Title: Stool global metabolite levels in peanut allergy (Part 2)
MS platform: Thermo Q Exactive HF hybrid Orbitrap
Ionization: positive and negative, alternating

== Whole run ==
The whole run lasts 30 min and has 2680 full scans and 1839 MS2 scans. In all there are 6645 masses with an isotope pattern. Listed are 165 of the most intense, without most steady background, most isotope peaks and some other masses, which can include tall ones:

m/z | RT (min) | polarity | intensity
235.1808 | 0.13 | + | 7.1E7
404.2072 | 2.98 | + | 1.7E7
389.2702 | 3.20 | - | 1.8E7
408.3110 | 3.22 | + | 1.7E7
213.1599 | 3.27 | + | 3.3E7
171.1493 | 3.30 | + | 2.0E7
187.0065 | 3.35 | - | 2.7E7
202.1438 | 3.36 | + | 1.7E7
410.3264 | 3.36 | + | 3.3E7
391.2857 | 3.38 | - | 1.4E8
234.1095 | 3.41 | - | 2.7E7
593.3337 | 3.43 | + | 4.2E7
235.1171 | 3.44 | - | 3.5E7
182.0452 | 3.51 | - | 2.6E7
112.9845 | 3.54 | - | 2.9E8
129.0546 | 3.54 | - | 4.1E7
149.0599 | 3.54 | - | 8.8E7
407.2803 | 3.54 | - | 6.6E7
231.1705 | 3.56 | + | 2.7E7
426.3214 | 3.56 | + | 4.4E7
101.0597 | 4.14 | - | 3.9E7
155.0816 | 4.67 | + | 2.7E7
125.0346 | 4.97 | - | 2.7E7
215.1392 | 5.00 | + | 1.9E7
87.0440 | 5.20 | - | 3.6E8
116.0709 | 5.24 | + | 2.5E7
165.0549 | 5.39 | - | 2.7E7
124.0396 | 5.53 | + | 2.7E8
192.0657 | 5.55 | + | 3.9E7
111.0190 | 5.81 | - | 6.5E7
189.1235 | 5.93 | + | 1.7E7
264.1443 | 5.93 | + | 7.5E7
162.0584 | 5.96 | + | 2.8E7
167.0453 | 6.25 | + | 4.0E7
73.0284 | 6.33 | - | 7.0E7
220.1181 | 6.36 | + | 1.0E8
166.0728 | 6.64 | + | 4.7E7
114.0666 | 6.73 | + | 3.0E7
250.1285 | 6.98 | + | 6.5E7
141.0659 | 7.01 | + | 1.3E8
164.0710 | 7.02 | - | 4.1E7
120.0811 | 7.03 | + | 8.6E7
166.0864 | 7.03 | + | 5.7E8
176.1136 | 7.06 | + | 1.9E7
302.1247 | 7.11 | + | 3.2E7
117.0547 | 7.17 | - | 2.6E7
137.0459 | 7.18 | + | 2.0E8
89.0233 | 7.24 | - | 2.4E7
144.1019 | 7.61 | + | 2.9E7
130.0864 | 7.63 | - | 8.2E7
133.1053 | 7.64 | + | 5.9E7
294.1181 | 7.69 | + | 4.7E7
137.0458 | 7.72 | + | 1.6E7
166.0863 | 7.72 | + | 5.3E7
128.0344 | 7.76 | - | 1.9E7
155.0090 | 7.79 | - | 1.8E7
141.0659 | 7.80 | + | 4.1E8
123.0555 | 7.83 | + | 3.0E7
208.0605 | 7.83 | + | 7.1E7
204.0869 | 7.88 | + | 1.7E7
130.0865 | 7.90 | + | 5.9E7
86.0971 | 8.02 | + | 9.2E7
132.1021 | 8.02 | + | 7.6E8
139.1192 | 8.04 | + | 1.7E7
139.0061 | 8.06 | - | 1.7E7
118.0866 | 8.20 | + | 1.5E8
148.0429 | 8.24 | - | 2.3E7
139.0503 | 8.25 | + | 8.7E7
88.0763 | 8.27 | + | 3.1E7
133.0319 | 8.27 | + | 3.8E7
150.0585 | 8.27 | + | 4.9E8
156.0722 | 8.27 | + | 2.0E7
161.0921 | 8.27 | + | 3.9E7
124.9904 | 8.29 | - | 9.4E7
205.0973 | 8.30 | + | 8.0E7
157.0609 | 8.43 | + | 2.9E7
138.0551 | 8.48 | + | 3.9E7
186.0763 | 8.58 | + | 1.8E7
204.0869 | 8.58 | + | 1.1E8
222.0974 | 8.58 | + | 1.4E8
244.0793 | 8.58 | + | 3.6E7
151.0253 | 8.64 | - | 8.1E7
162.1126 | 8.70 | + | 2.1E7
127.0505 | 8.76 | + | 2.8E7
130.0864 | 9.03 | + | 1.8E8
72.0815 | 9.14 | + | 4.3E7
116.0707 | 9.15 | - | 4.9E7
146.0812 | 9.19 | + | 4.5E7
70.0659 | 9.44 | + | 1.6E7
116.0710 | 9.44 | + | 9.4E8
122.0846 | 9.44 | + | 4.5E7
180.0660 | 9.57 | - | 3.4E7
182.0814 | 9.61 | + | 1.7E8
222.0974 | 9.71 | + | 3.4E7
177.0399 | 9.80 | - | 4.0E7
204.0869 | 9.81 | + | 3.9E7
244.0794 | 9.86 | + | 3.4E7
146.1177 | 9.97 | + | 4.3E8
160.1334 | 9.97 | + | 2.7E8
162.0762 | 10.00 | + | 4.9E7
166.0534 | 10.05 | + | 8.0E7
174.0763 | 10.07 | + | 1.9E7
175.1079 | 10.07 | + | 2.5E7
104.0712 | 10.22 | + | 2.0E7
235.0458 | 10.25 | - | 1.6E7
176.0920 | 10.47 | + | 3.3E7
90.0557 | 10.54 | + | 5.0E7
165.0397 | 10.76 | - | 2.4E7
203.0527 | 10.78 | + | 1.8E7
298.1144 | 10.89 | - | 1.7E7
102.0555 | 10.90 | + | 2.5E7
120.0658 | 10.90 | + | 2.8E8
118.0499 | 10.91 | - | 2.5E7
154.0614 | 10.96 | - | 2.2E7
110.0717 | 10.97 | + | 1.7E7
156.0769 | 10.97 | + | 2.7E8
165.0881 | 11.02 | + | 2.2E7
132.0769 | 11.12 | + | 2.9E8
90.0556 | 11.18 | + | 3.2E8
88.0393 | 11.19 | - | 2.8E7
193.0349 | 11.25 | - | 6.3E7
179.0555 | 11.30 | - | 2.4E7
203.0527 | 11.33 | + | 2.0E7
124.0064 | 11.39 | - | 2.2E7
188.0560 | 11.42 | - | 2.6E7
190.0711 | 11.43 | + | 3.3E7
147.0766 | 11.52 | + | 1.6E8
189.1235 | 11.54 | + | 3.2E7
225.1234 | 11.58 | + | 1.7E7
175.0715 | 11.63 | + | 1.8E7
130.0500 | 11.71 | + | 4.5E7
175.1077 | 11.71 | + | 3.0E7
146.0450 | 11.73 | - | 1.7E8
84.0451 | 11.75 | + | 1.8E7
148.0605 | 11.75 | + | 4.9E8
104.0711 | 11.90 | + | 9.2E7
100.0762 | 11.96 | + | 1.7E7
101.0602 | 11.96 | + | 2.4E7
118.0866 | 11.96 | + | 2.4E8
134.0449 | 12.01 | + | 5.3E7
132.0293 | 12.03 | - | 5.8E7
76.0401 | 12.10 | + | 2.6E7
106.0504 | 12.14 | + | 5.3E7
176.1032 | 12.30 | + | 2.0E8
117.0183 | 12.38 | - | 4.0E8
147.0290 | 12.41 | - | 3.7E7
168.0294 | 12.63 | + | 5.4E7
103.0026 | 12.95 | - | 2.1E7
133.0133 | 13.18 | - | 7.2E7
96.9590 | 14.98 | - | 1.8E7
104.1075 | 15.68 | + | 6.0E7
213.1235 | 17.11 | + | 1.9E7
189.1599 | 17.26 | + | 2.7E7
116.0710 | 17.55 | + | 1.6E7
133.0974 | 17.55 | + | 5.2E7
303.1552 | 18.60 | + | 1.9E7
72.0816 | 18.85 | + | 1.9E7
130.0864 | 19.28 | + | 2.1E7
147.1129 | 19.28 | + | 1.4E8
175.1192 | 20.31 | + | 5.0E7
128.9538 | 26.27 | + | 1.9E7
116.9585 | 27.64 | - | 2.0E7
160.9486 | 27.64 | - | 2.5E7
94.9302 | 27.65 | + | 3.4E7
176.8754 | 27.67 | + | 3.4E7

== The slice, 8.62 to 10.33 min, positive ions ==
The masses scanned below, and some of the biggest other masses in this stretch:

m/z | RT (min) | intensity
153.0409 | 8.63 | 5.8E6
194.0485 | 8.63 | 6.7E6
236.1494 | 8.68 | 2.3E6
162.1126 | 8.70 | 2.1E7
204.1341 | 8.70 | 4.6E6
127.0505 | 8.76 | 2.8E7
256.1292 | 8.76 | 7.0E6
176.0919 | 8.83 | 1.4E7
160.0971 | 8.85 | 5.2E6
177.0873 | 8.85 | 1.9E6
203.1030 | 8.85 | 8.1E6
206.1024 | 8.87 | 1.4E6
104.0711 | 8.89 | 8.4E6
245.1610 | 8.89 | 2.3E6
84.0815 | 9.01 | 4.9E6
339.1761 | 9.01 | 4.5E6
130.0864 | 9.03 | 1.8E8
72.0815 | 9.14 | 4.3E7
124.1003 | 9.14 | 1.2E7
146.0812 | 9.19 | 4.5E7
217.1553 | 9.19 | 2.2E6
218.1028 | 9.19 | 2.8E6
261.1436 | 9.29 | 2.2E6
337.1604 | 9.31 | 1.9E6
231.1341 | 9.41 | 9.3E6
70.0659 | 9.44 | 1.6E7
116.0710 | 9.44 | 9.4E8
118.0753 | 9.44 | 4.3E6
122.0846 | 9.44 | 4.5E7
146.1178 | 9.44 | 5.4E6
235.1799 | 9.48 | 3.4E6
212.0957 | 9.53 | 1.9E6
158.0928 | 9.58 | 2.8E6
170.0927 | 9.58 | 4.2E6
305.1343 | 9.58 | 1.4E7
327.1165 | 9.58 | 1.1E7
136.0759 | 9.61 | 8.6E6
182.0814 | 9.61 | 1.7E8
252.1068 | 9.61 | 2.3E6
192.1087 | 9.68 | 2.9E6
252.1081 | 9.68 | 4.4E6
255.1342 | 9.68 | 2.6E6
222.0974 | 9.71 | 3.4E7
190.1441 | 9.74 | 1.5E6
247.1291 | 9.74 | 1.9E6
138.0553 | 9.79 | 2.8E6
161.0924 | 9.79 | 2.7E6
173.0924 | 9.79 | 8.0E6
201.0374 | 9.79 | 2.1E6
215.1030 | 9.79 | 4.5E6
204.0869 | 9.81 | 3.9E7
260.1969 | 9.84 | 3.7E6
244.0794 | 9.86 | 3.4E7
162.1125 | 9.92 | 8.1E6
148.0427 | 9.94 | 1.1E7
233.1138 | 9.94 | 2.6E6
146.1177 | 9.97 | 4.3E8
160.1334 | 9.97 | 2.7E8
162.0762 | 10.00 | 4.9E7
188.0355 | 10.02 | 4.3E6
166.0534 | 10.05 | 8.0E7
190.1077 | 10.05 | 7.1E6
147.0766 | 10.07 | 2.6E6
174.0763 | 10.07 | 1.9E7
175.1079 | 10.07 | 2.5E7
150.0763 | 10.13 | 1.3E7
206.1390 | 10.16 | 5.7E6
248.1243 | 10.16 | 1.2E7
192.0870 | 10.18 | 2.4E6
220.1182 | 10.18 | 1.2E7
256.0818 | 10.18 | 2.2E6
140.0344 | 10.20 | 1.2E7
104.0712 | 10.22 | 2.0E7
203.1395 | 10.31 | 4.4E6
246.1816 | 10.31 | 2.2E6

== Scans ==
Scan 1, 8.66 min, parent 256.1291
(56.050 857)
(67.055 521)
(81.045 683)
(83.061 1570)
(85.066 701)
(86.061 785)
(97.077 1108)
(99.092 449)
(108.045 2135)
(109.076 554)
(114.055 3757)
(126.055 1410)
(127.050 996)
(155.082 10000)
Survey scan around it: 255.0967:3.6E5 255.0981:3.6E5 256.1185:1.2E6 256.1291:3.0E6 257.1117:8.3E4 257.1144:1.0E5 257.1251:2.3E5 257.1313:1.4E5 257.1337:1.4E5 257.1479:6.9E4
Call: Candidate ion formulas, none certain: C11H18N3O4+, score 0.74. The first would be C11H17N3O4 as [M+H]+. Under C11H18N3O4+: assigned product ions: 155.082 C7H11N2O2+, 127.050 C5H7N2O2+, 126.055 C6H8NO2+, 114.055 C5H8NO2+, 109.076 C6H9N2+, 108.045 C6H6NO+, 99.092 C5H11N2+, 97.077 C5H9N2+, 86.061 C4H8NO+, 85.066 C5H9O+, 83.061 C4H7N2+, 81.045 C4H5N2+, 67.055 C5H7+, 56.050 C3H6N+.

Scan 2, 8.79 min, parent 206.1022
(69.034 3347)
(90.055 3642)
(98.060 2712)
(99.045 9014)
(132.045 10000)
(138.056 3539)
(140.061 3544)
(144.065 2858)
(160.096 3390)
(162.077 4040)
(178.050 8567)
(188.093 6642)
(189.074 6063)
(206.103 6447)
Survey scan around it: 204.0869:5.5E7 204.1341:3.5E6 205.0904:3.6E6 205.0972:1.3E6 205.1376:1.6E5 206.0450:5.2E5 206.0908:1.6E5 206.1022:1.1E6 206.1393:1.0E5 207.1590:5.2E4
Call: Ion C8H16NO5+, likely [M+H]+ of C8H15NO5; structure open.
Peak formulas, by exact mass:
69.034 = C4H5O+ (loss of C4H11NO4)
90.055 = C3H8NO2+ (loss of C5H8O3)
98.060 = C5H8NO+ (loss of C3H8O4)
99.045 = C5H7O2+ (loss of C3H9NO3)
138.056 = C7H8NO2+
144.065 = C6H10NO3+ (loss of C2H6O2)
160.096 = C7H14NO3+ (loss of CH2O2)
162.077 = C6H12NO4+ (loss of C2H4O)
188.093 = C8H14NO4+ (loss of H2O)
206.103 = C8H16NO5+ (precursor)

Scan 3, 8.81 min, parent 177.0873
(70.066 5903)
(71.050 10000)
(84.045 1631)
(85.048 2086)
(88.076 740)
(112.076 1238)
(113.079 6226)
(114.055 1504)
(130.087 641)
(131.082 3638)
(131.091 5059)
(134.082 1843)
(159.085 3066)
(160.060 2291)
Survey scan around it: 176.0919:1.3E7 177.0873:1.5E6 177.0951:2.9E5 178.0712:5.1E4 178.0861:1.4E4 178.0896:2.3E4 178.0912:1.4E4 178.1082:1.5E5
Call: Losses from the precursor: NH3 to 160.060, HNCO to 134.082, CH2O2 to 131.082. By mass alone: 134.082 C5H12NO3+, 131.082 C5H11N2O2+, 130.087 C6H12NO2+, 114.055 C5H8NO2+, 112.076 C6H10NO+, 88.076 C4H10NO+, 84.045 C4H6NO+, 71.050 C4H7O+, 70.066 C4H8N+.

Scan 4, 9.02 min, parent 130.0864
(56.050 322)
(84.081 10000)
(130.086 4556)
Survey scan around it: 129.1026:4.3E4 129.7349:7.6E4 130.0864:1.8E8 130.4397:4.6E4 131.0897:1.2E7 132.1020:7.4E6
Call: [M+H]+ of C6H11NO2; best candidate, uncertain: Pipecolic acid, O=C(O)C1CCCCN1.
Peak formulas, by exact mass:
84.081 = C5H10N+ (loss of CH2O2)
130.086 = C6H12NO2+ (precursor)
Possible structures for C6H11NO2 [M+H]+ (probability):
Pipecolic acid, O=C(O)C1CCCCN1 (0.67)
not listed (0.33)

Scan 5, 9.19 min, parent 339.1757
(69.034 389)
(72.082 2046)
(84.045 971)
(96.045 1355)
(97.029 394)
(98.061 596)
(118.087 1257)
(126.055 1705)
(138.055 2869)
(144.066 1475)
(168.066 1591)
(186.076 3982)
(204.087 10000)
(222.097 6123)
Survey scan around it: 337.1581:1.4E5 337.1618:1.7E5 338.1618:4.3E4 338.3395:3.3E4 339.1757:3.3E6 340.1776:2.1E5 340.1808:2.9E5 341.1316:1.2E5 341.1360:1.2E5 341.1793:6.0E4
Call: By mass alone: 168.066 C8H10NO3+, 144.066 C6H10NO3+, 138.055 C7H8NO2+, 126.055 C6H8NO2+, 118.087 C5H12NO2+, 98.061 C5H8NO+, 96.045 C5H6NO+, 84.045 C4H6NO+, 72.082 C4H10N+. Candidate ion formulas, none certain: C13H27N2O8+, score 0.46.

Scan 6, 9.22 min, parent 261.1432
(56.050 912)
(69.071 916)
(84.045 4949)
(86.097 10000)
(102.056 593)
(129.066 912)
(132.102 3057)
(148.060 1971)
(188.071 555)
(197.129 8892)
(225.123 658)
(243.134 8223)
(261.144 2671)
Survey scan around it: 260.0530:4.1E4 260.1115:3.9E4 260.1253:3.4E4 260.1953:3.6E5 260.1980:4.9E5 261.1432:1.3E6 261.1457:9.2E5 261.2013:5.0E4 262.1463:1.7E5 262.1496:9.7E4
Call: Ion C11H21N2O5+, likely [M+H]+ of C11H20N2O5; structure open. Likely class: Carboxylic acids and derivatives.
Peak formulas, by exact mass:
56.050 = C3H6N+
69.071 = C5H9+ (loss of C6H12N2O5)
84.045 = C4H6NO+ (loss of C7H15NO4)
86.097 = C5H12N+ (loss of C6H9NO5)
102.056 = C4H8NO2+ (loss of C7H13NO3)
129.066 = C5H9N2O2+ (loss of C6H12O3)
132.102 = C6H14NO2+ (loss of C5H7NO3)
148.060 = C5H10NO4+ (loss of C6H11NO)
197.129 = C10H17N2O2+ (loss of CH2O2 + H2O)
225.123 = C11H17N2O3+ (loss of 2 H2O)
243.134 = C11H19N2O4+ (loss of H2O)
261.144 = C11H21N2O5+ (precursor)
Possible structures for C11H20N2O5 [M+H]+ (probability):
glutamylisoleucine, CCC(C)C(NC(=O)C(N)CCC(=O)O)C(=O)O (0.43)
Glu-Leu, CC(C)CC(NC(=O)C(N)CCC(=O)O)C(=O)O (0.03)
gamma-Glu-Ile, CCC(C)C(NC(=O)CCC(N)C(=O)O)C(=O)O (0.03)
not listed (0.51)

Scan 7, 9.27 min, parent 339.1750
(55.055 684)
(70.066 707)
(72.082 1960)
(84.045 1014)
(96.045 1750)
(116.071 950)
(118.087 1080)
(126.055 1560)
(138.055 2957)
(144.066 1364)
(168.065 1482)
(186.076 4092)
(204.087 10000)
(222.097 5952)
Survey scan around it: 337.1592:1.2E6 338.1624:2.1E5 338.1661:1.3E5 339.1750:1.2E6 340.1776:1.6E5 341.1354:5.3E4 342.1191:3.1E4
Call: By mass alone: 144.066 C6H10NO3+, 126.055 C6H8NO2+, 118.087 C5H12NO2+, 116.071 C5H10NO2+, 96.045 C5H6NO+, 84.045 C4H6NO+, 72.082 C4H10N+. Candidate ion formulas, none certain: C13H27N2O8+, score 0.24.

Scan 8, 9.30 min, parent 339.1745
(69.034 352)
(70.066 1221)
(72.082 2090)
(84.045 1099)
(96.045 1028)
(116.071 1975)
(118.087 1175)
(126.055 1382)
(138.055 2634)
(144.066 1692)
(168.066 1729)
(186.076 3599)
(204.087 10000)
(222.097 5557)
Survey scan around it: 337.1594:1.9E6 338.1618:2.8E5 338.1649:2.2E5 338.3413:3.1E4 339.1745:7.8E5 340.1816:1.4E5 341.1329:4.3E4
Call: By mass alone: 168.066 C8H10NO3+, 144.066 C6H10NO3+, 138.055 C7H8NO2+, 126.055 C6H8NO2+, 118.087 C5H12NO2+, 116.071 C5H10NO2+, 96.045 C5H6NO+, 72.082 C4H10N+.

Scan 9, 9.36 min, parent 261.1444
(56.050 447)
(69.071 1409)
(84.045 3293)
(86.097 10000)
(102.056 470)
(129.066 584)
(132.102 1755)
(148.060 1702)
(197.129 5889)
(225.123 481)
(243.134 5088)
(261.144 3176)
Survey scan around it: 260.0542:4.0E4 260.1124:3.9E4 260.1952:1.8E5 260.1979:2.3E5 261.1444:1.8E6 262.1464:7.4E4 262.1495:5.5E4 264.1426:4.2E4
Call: Ion C11H21N2O5+, likely [M+H]+ of C11H20N2O5; structure open.
Peak formulas, by exact mass:
56.050 = C3H6N+
69.071 = C5H9+ (loss of C6H12N2O5)
84.045 = C4H6NO+ (loss of C7H15NO4)
86.097 = C5H12N+ (loss of C6H9NO5)
102.056 = C4H8NO2+ (loss of C7H13NO3)
129.066 = C5H9N2O2+ (loss of C6H12O3)
132.102 = C6H14NO2+ (loss of C5H7NO3)
148.060 = C5H10NO4+ (loss of C6H11NO)
197.129 = C10H17N2O2+ (loss of CH2O2 + H2O)
225.123 = C11H17N2O3+ (loss of 2 H2O)
243.134 = C11H19N2O4+ (loss of H2O)
261.144 = C11H21N2O5+ (precursor)
Possible structures for C11H20N2O5 [M+H]+ (probability):
glutamylisoleucine, CCC(C)C(NC(=O)C(N)CCC(=O)O)C(=O)O (0.43)
Glu-Leu, CC(C)CC(NC(=O)C(N)CCC(=O)O)C(=O)O (0.03)
gamma-Glu-Ile, CCC(C)C(NC(=O)CCC(N)C(=O)O)C(=O)O (0.03)
not listed (0.51)

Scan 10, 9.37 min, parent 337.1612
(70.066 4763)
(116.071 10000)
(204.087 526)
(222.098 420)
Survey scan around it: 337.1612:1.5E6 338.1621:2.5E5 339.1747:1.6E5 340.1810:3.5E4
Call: Tentative composition C13H25N2O8+.
Peak formulas, by exact mass:
70.066 = C4H8N+
116.071 = C5H10NO2+
204.087 = C8H14NO5+ (loss of C5H11NO3)
222.098 = C8H16NO6+ (loss of C5H9NO2)
Possible structures for C13H24N2O8 [M+H]+ (probability):
CC(=O)NC1C(O)OC(CO)C(O)C1OC(C)CNCC(=O)O (0.43)
not listed (0.57)

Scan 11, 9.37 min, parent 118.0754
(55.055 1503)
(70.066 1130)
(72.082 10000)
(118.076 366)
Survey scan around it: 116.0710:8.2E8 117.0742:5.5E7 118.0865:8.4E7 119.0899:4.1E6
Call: By mass alone: 72.082 C4H10N+, 70.066 C4H8N+. The spectrum may be mixed.

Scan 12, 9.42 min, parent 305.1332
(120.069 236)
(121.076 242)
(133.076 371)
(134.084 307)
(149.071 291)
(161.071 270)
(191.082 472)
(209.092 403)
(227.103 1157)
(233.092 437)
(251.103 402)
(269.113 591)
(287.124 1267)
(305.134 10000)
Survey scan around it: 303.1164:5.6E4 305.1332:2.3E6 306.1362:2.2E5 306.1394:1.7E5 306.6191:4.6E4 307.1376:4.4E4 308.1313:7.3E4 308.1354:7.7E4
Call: [M+H]+ of C12H20N2O7; probably Deoxyfructosazine, OCC(O)C(O)Cc1cnc(C(O)C(O)C(O)CO)cn1 or a near isomer.
Peak formulas, by exact mass:
120.069 = C7H8N2+•
121.076 = C7H9N2+ (loss of C5H12O7)
133.076 = C8H9N2+
134.084 = C8H10N2+•
149.071 = C8H9N2O+
161.071 = C9H9N2O+
191.082 = C10H11N2O2+
209.092 = C10H13N2O3+
227.103 = C10H15N2O4+ (loss of C2H6O3)
233.092 = C12H13N2O3+
251.103 = C12H15N2O4+ (loss of 3 H2O)
269.113 = C12H17N2O5+ (loss of 2 H2O)
287.124 = C12H19N2O6+ (loss of H2O)
305.134 = C12H21N2O7+ (precursor)
Possible structures for C12H20N2O7 [M+H]+ (probability):
Deoxyfructosazine, OCC(O)C(O)Cc1cnc(C(O)C(O)C(O)CO)cn1 (0.21)
OCC(O)C(O)Cc1cncc(C(O)C(O)C(O)CO)n1 (0.14)
not listed (0.65)

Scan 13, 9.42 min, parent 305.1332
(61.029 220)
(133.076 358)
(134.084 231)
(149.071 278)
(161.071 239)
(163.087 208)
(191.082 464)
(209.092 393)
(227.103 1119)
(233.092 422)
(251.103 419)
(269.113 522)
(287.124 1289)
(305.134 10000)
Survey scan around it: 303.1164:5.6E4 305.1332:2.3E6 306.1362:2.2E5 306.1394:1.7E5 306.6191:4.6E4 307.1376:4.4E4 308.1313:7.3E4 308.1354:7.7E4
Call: [M+H]+ of C12H20N2O7; probably Deoxyfructosazine, OCC(O)C(O)Cc1cnc(C(O)C(O)C(O)CO)cn1 or a near isomer. Likely class: Diazines.
Peak formulas, by exact mass:
61.029 = C2H5O2+
133.076 = C8H9N2+
134.084 = C8H10N2+•
149.071 = C8H9N2O+
161.071 = C9H9N2O+
163.087 = C9H11N2O+
191.082 = C10H11N2O2+
209.092 = C10H13N2O3+
227.103 = C10H15N2O4+ (loss of C2H6O3)
233.092 = C12H13N2O3+
251.103 = C12H15N2O4+ (loss of 3 H2O)
269.113 = C12H17N2O5+ (loss of 2 H2O)
287.124 = C12H19N2O6+ (loss of H2O)
305.134 = C12H21N2O7+ (precursor)
Possible structures for C12H20N2O7 [M+H]+ (probability):
Deoxyfructosazine, OCC(O)C(O)Cc1cnc(C(O)C(O)C(O)CO)cn1 (0.21)
OCC(O)C(O)Cc1cncc(C(O)C(O)C(O)CO)n1 (0.14)
not listed (0.65)

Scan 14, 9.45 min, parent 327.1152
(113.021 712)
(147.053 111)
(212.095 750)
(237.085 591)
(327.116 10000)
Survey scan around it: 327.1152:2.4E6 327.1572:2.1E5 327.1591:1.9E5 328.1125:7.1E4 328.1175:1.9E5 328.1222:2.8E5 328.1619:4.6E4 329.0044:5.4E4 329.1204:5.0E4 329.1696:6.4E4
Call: Appears at about the same time as scan 12, and the two masses fit one molecule, C12H20N2O7, as [M+H]+ there and [M+Na]+ here. That would make the ion C12H20N2NaO7+.
Peak formulas, by exact mass:
113.021 = C3H6NaO3+
147.053 = C6H8N2NaO+ (loss of C6H12O6)
237.085 = C9H14N2NaO4+ (loss of C3H6O3)
327.116 = C12H20N2NaO7+ (precursor)

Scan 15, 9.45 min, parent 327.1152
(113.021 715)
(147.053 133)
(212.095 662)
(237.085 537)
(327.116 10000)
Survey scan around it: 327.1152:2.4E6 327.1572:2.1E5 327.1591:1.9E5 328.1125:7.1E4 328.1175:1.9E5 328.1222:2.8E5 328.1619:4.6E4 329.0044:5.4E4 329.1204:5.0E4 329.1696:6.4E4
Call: Elutes with scan 12, and together they fit one molecule, C12H20N2O7, as [M+H]+ there and [M+Na]+ here. [M+Na]+ of C12H20N2O7; probably Deoxyfructosazine, OCC(O)C(O)Cc1cnc(C(O)C(O)C(O)CO)cn1 or a near isomer. Likely class: Diazines. Another ion of the same compound would help confirm this.
Peak formulas, by exact mass:
113.021 = C3H6NaO3+
147.053 = C6H8N2NaO+ (loss of C6H12O6)
237.085 = C9H14N2NaO4+ (loss of C3H6O3)
327.116 = C12H20N2NaO7+ (precursor)

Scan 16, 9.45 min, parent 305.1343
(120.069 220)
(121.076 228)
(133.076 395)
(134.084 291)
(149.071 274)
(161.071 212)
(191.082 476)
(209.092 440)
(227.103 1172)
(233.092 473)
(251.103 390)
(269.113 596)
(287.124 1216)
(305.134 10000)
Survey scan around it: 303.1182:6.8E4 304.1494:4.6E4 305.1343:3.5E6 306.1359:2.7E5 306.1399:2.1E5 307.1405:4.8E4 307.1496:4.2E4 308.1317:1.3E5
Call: [M+H]+ of C12H20N2O7; probably Deoxyfructosazine, OCC(O)C(O)Cc1cnc(C(O)C(O)C(O)CO)cn1 or a near isomer.
Peak formulas, by exact mass:
120.069 = C7H8N2+•
121.076 = C7H9N2+ (loss of C5H12O7)
133.076 = C8H9N2+
134.084 = C8H10N2+•
149.071 = C8H9N2O+
161.071 = C9H9N2O+
191.082 = C10H11N2O2+
209.092 = C10H13N2O3+
227.103 = C10H15N2O4+ (loss of C2H6O3)
233.092 = C12H13N2O3+
251.103 = C12H15N2O4+ (loss of 3 H2O)
269.113 = C12H17N2O5+ (loss of 2 H2O)
287.124 = C12H19N2O6+ (loss of H2O)
305.134 = C12H21N2O7+ (precursor)
Possible structures for C12H20N2O7 [M+H]+ (probability):
Deoxyfructosazine, OCC(O)C(O)Cc1cnc(C(O)C(O)C(O)CO)cn1 (0.21)
OCC(O)C(O)Cc1cncc(C(O)C(O)C(O)CO)n1 (0.14)
not listed (0.65)

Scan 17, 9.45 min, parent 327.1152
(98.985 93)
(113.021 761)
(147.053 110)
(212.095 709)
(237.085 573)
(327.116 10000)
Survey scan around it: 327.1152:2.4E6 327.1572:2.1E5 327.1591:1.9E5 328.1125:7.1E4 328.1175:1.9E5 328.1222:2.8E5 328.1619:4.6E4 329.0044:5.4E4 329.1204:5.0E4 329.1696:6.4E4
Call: Appears at about the same time as scan 12, and together they fit one molecule, C12H20N2O7, as [M+H]+ there and [M+Na]+ here. [M+Na]+ of C12H20N2O7; probably Deoxyfructosazine, OCC(O)C(O)Cc1cnc(C(O)C(O)C(O)CO)cn1 or a near isomer. Another ion of the same compound would help confirm this.
Peak formulas, by exact mass:
113.021 = C3H6NaO3+
147.053 = C6H8N2NaO+ (loss of C6H12O6)
237.085 = C9H14N2NaO4+ (loss of C3H6O3)
327.116 = C12H20N2NaO7+ (precursor)

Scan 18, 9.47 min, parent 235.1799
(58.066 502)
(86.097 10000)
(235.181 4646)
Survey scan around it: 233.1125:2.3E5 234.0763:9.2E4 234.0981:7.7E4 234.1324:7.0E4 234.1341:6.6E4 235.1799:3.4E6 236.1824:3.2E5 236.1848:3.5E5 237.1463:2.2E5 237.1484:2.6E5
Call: Ion C14H23N2O+, likely [M+H]+ of C14H22N2O; structure open.
Peak formulas, by exact mass:
58.066 = C3H8N+ (loss of C11H15NO)
86.097 = C5H12N+ (loss of C9H11NO)
235.181 = C14H23N2O+ (precursor)

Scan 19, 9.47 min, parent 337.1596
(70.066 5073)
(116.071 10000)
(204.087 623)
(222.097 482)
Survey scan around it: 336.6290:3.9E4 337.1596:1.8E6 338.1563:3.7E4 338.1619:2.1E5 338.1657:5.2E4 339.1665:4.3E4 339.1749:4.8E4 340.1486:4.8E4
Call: Tentative composition C13H25N2O8+.
Peak formulas, by exact mass:
70.066 = C4H8N+
116.071 = C5H10NO2+
204.087 = C8H14NO5+ (loss of C5H11NO3)
222.097 = C8H16NO6+ (loss of C5H9NO2)
Possible structures for C13H24N2O8 [M+H]+ (probability):
CC(=O)NC1C(O)OC(CO)C(O)C1OC(C)CNCC(=O)O (0.43)
not listed (0.57)

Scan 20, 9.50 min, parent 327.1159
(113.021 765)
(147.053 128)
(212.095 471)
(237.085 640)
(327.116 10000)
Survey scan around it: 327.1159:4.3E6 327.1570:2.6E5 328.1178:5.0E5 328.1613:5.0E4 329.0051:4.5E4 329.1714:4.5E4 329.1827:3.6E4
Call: Appears at about the same time as scan 12, and the two masses fit one molecule, C12H20N2O7, as [M+H]+ there and [M+Na]+ here. [M+Na]+ of C12H20N2O7; probably Deoxyfructosazine, OCC(O)C(O)Cc1cnc(C(O)C(O)C(O)CO)cn1 or a near isomer. Likely class: Diazines. Another ion of the same compound would help confirm this.
Peak formulas, by exact mass:
113.021 = C3H6NaO3+
147.053 = C6H8N2NaO+ (loss of C6H12O6)
237.085 = C9H14N2NaO4+ (loss of C3H6O3)
327.116 = C12H20N2NaO7+ (precursor)

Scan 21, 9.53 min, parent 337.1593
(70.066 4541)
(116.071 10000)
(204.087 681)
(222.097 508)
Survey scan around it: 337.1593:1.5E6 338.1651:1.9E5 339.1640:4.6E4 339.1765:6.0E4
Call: Tentative composition C13H25N2O8+.
Peak formulas, by exact mass:
70.066 = C4H8N+
116.071 = C5H10NO2+
204.087 = C8H14NO5+ (loss of C5H11NO3)
222.097 = C8H16NO6+ (loss of C5H9NO2)
Possible structures for C13H24N2O8 [M+H]+ (probability):
CC(=O)NC1C(O)OC(CO)C(O)C1OC(C)CNCC(=O)O (0.43)
not listed (0.57)

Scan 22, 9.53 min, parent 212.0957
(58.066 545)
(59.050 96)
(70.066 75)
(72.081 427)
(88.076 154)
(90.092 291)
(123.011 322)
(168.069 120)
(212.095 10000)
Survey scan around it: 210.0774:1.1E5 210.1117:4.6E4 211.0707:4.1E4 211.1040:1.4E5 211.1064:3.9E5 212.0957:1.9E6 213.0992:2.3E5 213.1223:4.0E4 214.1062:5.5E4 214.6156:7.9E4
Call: Composition C7H18NO4S+; not identified further.
Peak formulas, by exact mass:
58.066 = C3H8N+ (loss of C4H10O4S)
59.050 = C3H7O+ (loss of C4H11NO3S)
70.066 = C4H8N+
72.081 = C4H10N+ (loss of C3H8O4S)
88.076 = C4H10NO+ (loss of C3H8O3S)
90.092 = C4H12NO+ (loss of C3H6O3S)
123.011 = C3H7O3S+ (loss of C4H11NO)
168.069 = C5H14NO3S+ (loss of C2H4O)
212.095 = C7H18NO4S+ (precursor)

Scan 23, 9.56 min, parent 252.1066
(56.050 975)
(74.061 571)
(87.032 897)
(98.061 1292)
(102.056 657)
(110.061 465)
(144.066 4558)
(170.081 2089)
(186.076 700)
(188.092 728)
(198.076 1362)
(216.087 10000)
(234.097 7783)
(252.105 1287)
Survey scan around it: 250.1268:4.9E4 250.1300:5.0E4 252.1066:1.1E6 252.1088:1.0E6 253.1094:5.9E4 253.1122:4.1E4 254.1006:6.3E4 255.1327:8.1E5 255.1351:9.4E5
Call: Ion C9H18NO7+, likely [M+H]+ of C9H17NO7; structure open. Likely class: Carboxylic acids and derivatives.
Peak formulas, by exact mass:
56.050 = C3H6N+ (loss of C6H12O7)
74.061 = C3H8NO+ (loss of C6H10O6)
98.061 = C5H8NO+ (loss of C4H10O6)
102.056 = C4H8NO2+ (loss of C5H10O5)
110.061 = C6H8NO+
144.066 = C6H10NO3+ (loss of C3H8O4)
170.081 = C8H12NO3+
186.076 = C8H12NO4+
188.092 = C8H14NO4+ (loss of CH2O2 + H2O)
198.076 = C9H12NO4+ (loss of 3 H2O)
216.087 = C9H14NO5+ (loss of 2 H2O)
234.097 = C9H16NO6+ (loss of H2O)
Possible structures for C9H17NO7 [M+H]+ (probability):
CC(O)C(O)C(O)C(=O)NC(C)(CO)C(=O)O (0.05)
CC(O)C(NC(C=O)C(O)C(O)CO)C(=O)O (in silico) (0.05)
not listed (0.90)

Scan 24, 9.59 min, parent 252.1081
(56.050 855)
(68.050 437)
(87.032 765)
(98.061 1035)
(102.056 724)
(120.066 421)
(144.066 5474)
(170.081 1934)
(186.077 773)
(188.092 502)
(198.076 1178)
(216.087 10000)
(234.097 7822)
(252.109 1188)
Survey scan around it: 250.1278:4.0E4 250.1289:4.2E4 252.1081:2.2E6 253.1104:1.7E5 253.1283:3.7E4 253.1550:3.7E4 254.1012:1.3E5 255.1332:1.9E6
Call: Ion C9H18NO7+, likely [M+H]+ of C9H17NO7; structure open.
Peak formulas, by exact mass:
56.050 = C3H6N+ (loss of C6H12O7)
68.050 = C4H6N+ (loss of C5H12O7)
98.061 = C5H8NO+ (loss of C4H10O6)
102.056 = C4H8NO2+ (loss of C5H10O5)
120.066 = C4H10NO3+ (loss of C5H8O4)
144.066 = C6H10NO3+ (loss of C3H8O4)
170.081 = C8H12NO3+
186.077 = C8H12NO4+
188.092 = C8H14NO4+ (loss of CH2O2 + H2O)
198.076 = C9H12NO4+ (loss of 3 H2O)
216.087 = C9H14NO5+ (loss of 2 H2O)
234.097 = C9H16NO6+ (loss of H2O)
252.109 = C9H18NO7+ (precursor)
Possible structures for C9H17NO7 [M+H]+ (probability):
CC(O)C(O)C(O)C(=O)NC(C)(CO)C(=O)O (0.05)
CC(O)C(NC(C=O)C(O)C(O)CO)C(=O)O (in silico) (0.05)
not listed (0.90)

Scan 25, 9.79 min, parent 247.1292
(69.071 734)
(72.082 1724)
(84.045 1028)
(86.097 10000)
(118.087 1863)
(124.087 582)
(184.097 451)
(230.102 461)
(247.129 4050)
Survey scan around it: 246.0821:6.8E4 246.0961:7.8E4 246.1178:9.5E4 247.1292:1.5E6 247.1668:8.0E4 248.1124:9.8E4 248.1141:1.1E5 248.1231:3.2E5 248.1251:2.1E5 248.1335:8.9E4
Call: Ion C10H19N2O5+, likely [M+H]+ of C10H18N2O5; structure open.
Peak formulas, by exact mass:
69.071 = C5H9+ (loss of C5H10N2O5)
72.082 = C4H10N+ (loss of C6H9NO5)
84.045 = C4H6NO+ (loss of C6H13NO4)
86.097 = C5H12N+ (loss of C5H7NO5)
118.087 = C5H12NO2+ (loss of C5H7NO3)
184.097 = C9H14NO3+ (loss of CH5NO2)
230.102 = C10H16NO5+ (loss of NH3)
247.129 = C10H19N2O5+ (precursor)
Possible structures for C10H18N2O5 [M+H]+ (probability):
Ile-Asp, CCC(C)C(N)C(=O)NC(CC(=O)O)C(=O)O (0.14)
Leu-Asp, CC(C)CC(N)C(=O)NC(CC(=O)O)C(=O)O (0.12)
Asp-Ile, CCC(C)C(NC(=O)C(N)CC(=O)O)C(=O)O (0.03)
not listed (0.71)

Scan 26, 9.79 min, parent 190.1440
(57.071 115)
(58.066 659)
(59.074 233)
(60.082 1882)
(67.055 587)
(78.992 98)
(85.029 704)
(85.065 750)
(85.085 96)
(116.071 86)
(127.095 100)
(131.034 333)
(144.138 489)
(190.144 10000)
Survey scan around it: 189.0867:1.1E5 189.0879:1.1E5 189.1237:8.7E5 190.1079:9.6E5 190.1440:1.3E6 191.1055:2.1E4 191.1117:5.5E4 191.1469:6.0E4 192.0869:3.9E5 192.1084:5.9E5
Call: Ion C9H20NO3+, likely [M+H]+ of C9H19NO3; structure open.
Peak formulas, by exact mass:
57.071 = C4H9+ (loss of C5H11NO3)
58.066 = C3H8N+ (loss of C6H12O3)
60.082 = C3H10N+ (loss of C6H10O3)
67.055 = C5H7+
85.029 = C4H5O2+
85.065 = C5H9O+ (loss of C4H11NO2)
116.071 = C5H10NO2+ (loss of C4H10O)
144.138 = C8H18NO+ (loss of CH2O2)
190.144 = C9H20NO3+ (precursor)

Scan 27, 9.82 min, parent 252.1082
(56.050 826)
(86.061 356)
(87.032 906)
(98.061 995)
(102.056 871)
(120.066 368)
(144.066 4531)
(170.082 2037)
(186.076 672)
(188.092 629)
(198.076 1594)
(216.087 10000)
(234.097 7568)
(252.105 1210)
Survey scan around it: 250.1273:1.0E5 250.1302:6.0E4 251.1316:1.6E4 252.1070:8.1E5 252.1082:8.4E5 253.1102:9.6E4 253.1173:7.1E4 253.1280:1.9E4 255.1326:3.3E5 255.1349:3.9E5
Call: Ion C9H18NO7+, likely [M+H]+ of C9H17NO7; structure open. Likely class: Carboxylic acids and derivatives.
Peak formulas, by exact mass:
56.050 = C3H6N+ (loss of C6H12O7)
98.061 = C5H8NO+ (loss of C4H10O6)
102.056 = C4H8NO2+ (loss of C5H10O5)
144.066 = C6H10NO3+ (loss of C3H8O4)
170.082 = C8H12NO3+
186.076 = C8H12NO4+
188.092 = C8H14NO4+ (loss of CH2O2 + H2O)
198.076 = C9H12NO4+ (loss of 3 H2O)
216.087 = C9H14NO5+ (loss of 2 H2O)
234.097 = C9H16NO6+ (loss of H2O)
Possible structures for C9H17NO7 [M+H]+ (probability):
CC(O)C(O)C(O)C(=O)NC(C)(CO)C(=O)O (0.05)
CC(O)C(NC(C=O)C(O)C(O)CO)C(=O)O (in silico) (0.05)
not listed (0.90)

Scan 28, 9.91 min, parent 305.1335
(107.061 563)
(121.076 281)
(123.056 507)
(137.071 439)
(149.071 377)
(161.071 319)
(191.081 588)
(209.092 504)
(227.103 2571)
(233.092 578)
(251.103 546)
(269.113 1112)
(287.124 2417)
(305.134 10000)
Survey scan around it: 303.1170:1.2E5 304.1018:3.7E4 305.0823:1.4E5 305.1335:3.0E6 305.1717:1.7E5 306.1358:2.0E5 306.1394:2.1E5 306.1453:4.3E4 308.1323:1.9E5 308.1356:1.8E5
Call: [M+H]+ of C12H20N2O7; probably Deoxyfructosazine, OCC(O)C(O)Cc1cnc(C(O)C(O)C(O)CO)cn1 or a near isomer.
Peak formulas, by exact mass:
107.061 = C6H7N2+ (loss of C6H14O7)
121.076 = C7H9N2+ (loss of C5H12O7)
123.056 = C6H7N2O+ (loss of C6H14O6)
137.071 = C7H9N2O+ (loss of C5H12O6)
149.071 = C8H9N2O+
161.071 = C9H9N2O+
191.081 = C10H11N2O2+
209.092 = C10H13N2O3+
227.103 = C10H15N2O4+ (loss of C2H6O3)
233.092 = C12H13N2O3+
251.103 = C12H15N2O4+ (loss of 3 H2O)
269.113 = C12H17N2O5+ (loss of 2 H2O)
287.124 = C12H19N2O6+ (loss of H2O)
305.134 = C12H21N2O7+ (precursor)
Possible structures for C12H20N2O7 [M+H]+ (probability):
Deoxyfructosazine, OCC(O)C(O)Cc1cnc(C(O)C(O)C(O)CO)cn1 (0.21)
OCC(O)C(O)Cc1cncc(C(O)C(O)C(O)CO)n1 (0.14)
not listed (0.65)

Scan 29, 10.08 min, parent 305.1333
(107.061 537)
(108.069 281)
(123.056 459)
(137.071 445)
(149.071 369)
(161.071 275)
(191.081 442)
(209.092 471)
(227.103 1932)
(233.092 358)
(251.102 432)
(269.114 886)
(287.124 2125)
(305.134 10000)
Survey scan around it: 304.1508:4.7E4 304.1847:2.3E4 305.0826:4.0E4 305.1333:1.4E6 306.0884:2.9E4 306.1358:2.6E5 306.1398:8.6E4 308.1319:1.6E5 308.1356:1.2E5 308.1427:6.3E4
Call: [M+H]+ of C12H20N2O7; probably Deoxyfructosazine, OCC(O)C(O)Cc1cnc(C(O)C(O)C(O)CO)cn1 or a near isomer. Likely class: Diazines.
Peak formulas, by exact mass:
107.061 = C6H7N2+ (loss of C6H14O7)
108.069 = C6H8N2+•
123.056 = C6H7N2O+ (loss of C6H14O6)
137.071 = C7H9N2O+ (loss of C5H12O6)
149.071 = C8H9N2O+
161.071 = C9H9N2O+
191.081 = C10H11N2O2+
209.092 = C10H13N2O3+
227.103 = C10H15N2O4+ (loss of C2H6O3)
233.092 = C12H13N2O3+
269.114 = C12H17N2O5+ (loss of 2 H2O)
287.124 = C12H19N2O6+ (loss of H2O)
305.134 = C12H21N2O7+ (precursor)
Possible structures for C12H20N2O7 [M+H]+ (probability):
Deoxyfructosazine, OCC(O)C(O)Cc1cnc(C(O)C(O)C(O)CO)cn1 (0.21)
OCC(O)C(O)Cc1cncc(C(O)C(O)C(O)CO)n1 (0.14)
not listed (0.65)

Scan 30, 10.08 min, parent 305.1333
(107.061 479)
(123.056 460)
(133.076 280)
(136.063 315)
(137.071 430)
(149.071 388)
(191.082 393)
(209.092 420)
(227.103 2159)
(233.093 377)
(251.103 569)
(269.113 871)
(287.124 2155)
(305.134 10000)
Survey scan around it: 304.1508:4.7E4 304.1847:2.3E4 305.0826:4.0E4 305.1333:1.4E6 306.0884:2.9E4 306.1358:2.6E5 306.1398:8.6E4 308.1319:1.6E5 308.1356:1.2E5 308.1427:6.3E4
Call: [M+H]+ of C12H20N2O7; probably Deoxyfructosazine, OCC(O)C(O)Cc1cnc(C(O)C(O)C(O)CO)cn1 or a near isomer.
Peak formulas, by exact mass:
107.061 = C6H7N2+ (loss of C6H14O7)
123.056 = C6H7N2O+ (loss of C6H14O6)
133.076 = C8H9N2+
136.063 = C7H8N2O+•
137.071 = C7H9N2O+ (loss of C5H12O6)
149.071 = C8H9N2O+
191.082 = C10H11N2O2+
209.092 = C10H13N2O3+
227.103 = C10H15N2O4+ (loss of C2H6O3)
233.093 = C12H13N2O3+
251.103 = C12H15N2O4+ (loss of 3 H2O)
269.113 = C12H17N2O5+ (loss of 2 H2O)
287.124 = C12H19N2O6+ (loss of H2O)
305.134 = C12H21N2O7+ (precursor)
Possible structures for C12H20N2O7 [M+H]+ (probability):
Deoxyfructosazine, OCC(O)C(O)Cc1cnc(C(O)C(O)C(O)CO)cn1 (0.21)
OCC(O)C(O)Cc1cncc(C(O)C(O)C(O)CO)n1 (0.14)
not listed (0.65)

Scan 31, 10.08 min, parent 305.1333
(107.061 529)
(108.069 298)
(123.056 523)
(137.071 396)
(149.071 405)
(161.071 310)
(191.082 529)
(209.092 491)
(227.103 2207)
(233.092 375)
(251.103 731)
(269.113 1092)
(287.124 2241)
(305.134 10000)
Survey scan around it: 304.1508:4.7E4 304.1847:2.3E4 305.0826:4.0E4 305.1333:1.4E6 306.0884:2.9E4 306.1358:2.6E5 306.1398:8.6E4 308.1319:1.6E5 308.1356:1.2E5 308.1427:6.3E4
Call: [M+H]+ of C12H20N2O7; probably Deoxyfructosazine, OCC(O)C(O)Cc1cnc(C(O)C(O)C(O)CO)cn1 or a near isomer.
Peak formulas, by exact mass:
107.061 = C6H7N2+ (loss of C6H14O7)
108.069 = C6H8N2+•
123.056 = C6H7N2O+ (loss of C6H14O6)
137.071 = C7H9N2O+ (loss of C5H12O6)
149.071 = C8H9N2O+
161.071 = C9H9N2O+
191.082 = C10H11N2O2+
209.092 = C10H13N2O3+
227.103 = C10H15N2O4+ (loss of C2H6O3)
233.092 = C12H13N2O3+
251.103 = C12H15N2O4+ (loss of 3 H2O)
269.113 = C12H17N2O5+ (loss of 2 H2O)
287.124 = C12H19N2O6+ (loss of H2O)
305.134 = C12H21N2O7+ (precursor)
Possible structures for C12H20N2O7 [M+H]+ (probability):
Deoxyfructosazine, OCC(O)C(O)Cc1cnc(C(O)C(O)C(O)CO)cn1 (0.21)
OCC(O)C(O)Cc1cncc(C(O)C(O)C(O)CO)n1 (0.14)
not listed (0.65)

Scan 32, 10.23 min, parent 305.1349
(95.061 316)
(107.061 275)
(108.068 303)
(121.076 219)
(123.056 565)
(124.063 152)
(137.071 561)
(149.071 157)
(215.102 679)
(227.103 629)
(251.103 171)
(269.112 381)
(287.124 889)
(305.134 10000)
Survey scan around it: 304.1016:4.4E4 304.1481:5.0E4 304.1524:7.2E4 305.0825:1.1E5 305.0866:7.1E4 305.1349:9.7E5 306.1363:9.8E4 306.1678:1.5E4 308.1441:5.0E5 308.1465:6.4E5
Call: Tentative composition C12H21N2O7+. Likely class: Diazines.
Peak formulas, by exact mass:
95.061 = C5H7N2+
107.061 = C6H7N2+ (loss of C6H14O7)
108.068 = C6H8N2+•
121.076 = C7H9N2+ (loss of C5H12O7)
123.056 = C6H7N2O+ (loss of C6H14O6)
124.063 = C6H8N2O+•
137.071 = C7H9N2O+ (loss of C5H12O6)
149.071 = C8H9N2O+
215.102 = C9H15N2O4+ (loss of C3H6O3)
227.103 = C10H15N2O4+ (loss of C2H6O3)
251.103 = C12H15N2O4+ (loss of 3 H2O)
287.124 = C12H19N2O6+ (loss of H2O)
305.134 = C12H21N2O7+ (precursor)
Possible structures for C12H20N2O7 [M+H]+ (probability):
Deoxyfructosazine, OCC(O)C(O)Cc1cnc(C(O)C(O)C(O)CO)cn1 (0.22)
OCC(O)C(O)Cc1cncc(C(O)C(O)C(O)CO)n1 (0.20)
not listed (0.58)

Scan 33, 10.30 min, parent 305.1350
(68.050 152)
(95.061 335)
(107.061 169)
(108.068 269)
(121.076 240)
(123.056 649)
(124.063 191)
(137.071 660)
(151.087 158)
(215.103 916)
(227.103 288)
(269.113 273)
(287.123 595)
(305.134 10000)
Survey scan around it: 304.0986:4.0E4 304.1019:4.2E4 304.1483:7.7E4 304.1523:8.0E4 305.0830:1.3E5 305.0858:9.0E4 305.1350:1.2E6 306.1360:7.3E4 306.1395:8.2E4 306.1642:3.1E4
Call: Tentative composition C12H21N2O7+.
Peak formulas, by exact mass:
68.050 = C4H6N+
95.061 = C5H7N2+
107.061 = C6H7N2+ (loss of C6H14O7)
108.068 = C6H8N2+•
121.076 = C7H9N2+ (loss of C5H12O7)
123.056 = C6H7N2O+ (loss of C6H14O6)
124.063 = C6H8N2O+•
137.071 = C7H9N2O+ (loss of C5H12O6)
151.087 = C8H11N2O+ (loss of C4H10O6)
215.103 = C9H15N2O4+ (loss of C3H6O3)
227.103 = C10H15N2O4+ (loss of C2H6O3)
269.113 = C12H17N2O5+ (loss of 2 H2O)
287.123 = C12H19N2O6+ (loss of H2O)
305.134 = C12H21N2O7+ (precursor)
Possible structures for C12H20N2O7 [M+H]+ (probability):
Deoxyfructosazine, OCC(O)C(O)Cc1cnc(C(O)C(O)C(O)CO)cn1 (0.22)
OCC(O)C(O)Cc1cncc(C(O)C(O)C(O)CO)n1 (0.20)
not listed (0.58)

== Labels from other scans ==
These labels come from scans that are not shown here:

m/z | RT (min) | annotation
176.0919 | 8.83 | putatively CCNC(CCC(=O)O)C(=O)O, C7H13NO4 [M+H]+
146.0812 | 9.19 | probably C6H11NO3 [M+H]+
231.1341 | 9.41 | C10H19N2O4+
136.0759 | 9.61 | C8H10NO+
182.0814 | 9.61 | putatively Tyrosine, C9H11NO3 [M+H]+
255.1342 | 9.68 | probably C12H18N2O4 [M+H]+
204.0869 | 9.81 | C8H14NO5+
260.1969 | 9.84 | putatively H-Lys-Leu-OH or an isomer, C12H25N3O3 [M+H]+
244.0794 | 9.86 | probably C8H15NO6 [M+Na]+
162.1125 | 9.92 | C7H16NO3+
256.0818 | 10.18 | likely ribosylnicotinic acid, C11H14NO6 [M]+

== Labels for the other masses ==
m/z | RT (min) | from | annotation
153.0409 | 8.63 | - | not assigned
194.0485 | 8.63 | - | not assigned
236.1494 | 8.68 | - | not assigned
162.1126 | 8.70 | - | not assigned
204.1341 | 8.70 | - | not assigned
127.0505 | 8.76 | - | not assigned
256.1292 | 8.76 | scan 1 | not assigned
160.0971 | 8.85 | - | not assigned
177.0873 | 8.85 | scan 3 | not assigned
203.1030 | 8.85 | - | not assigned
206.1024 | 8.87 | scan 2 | probably C8H15NO5 [M+H]+
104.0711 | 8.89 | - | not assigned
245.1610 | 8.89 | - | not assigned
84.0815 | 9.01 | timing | probably an in-source fragment of the molecule that gives 130.0864 (tentatively Pipecolic acid)
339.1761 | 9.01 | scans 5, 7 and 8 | not assigned
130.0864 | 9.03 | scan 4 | tentatively Pipecolic acid, C6H11NO2 [M+H]+
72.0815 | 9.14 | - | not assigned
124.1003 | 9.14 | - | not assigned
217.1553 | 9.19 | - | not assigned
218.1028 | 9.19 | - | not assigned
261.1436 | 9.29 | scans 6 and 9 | probably C11H20N2O5 [M+H]+
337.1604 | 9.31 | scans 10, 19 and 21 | tentatively C13H25N2O8+
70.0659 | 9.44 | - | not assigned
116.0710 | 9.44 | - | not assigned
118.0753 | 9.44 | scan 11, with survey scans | probably an isotope peak of 116.0710
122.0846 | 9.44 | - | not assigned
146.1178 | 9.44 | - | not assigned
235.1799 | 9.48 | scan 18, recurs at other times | probably C14H22N2O [M+H]+ (perhaps background, or a peak's tail)
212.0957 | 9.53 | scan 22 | C7H18NO4S+
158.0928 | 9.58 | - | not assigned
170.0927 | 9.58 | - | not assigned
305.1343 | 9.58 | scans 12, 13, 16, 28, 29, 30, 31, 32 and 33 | likely Deoxyfructosazine or an isomer, C12H20N2O7 [M+H]+
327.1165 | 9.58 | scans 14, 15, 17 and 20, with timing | probably [M+Na]+ of the molecule that gives 305.1343 (likely Deoxyfructosazine or an isomer)
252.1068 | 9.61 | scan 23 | probably C9H17NO7 [M+H]+
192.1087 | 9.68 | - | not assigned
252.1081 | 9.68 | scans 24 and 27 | probably C9H17NO7 [M+H]+
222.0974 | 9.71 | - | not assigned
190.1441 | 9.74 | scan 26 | probably C9H19NO3 [M+H]+
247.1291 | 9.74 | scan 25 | probably C10H18N2O5 [M+H]+
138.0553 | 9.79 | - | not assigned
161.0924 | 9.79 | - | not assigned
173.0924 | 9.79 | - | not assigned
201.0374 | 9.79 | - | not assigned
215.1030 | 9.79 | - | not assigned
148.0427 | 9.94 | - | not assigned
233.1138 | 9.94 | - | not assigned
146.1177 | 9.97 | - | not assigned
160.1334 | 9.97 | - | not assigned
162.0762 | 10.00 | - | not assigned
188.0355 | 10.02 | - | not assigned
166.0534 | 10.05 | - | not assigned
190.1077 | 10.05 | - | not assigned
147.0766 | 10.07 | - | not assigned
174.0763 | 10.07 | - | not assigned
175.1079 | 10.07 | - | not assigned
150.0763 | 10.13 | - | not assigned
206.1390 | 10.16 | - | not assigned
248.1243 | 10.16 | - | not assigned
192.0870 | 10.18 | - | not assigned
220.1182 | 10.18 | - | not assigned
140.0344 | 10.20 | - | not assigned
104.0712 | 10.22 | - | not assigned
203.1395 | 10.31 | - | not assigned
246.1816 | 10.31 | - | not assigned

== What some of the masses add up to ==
- At 9.03 min, 2 masses probably come from one molecule, tentatively Pipecolic acid (C6H11NO2): 130.0864 [M+H]+ and 84.0815 fragment.
- At 9.58 min, 2 masses probably come from one molecule, likely Deoxyfructosazine or an isomer (C12H20N2O7): 305.1343 [M+H]+ and 327.1165 [M+Na]+.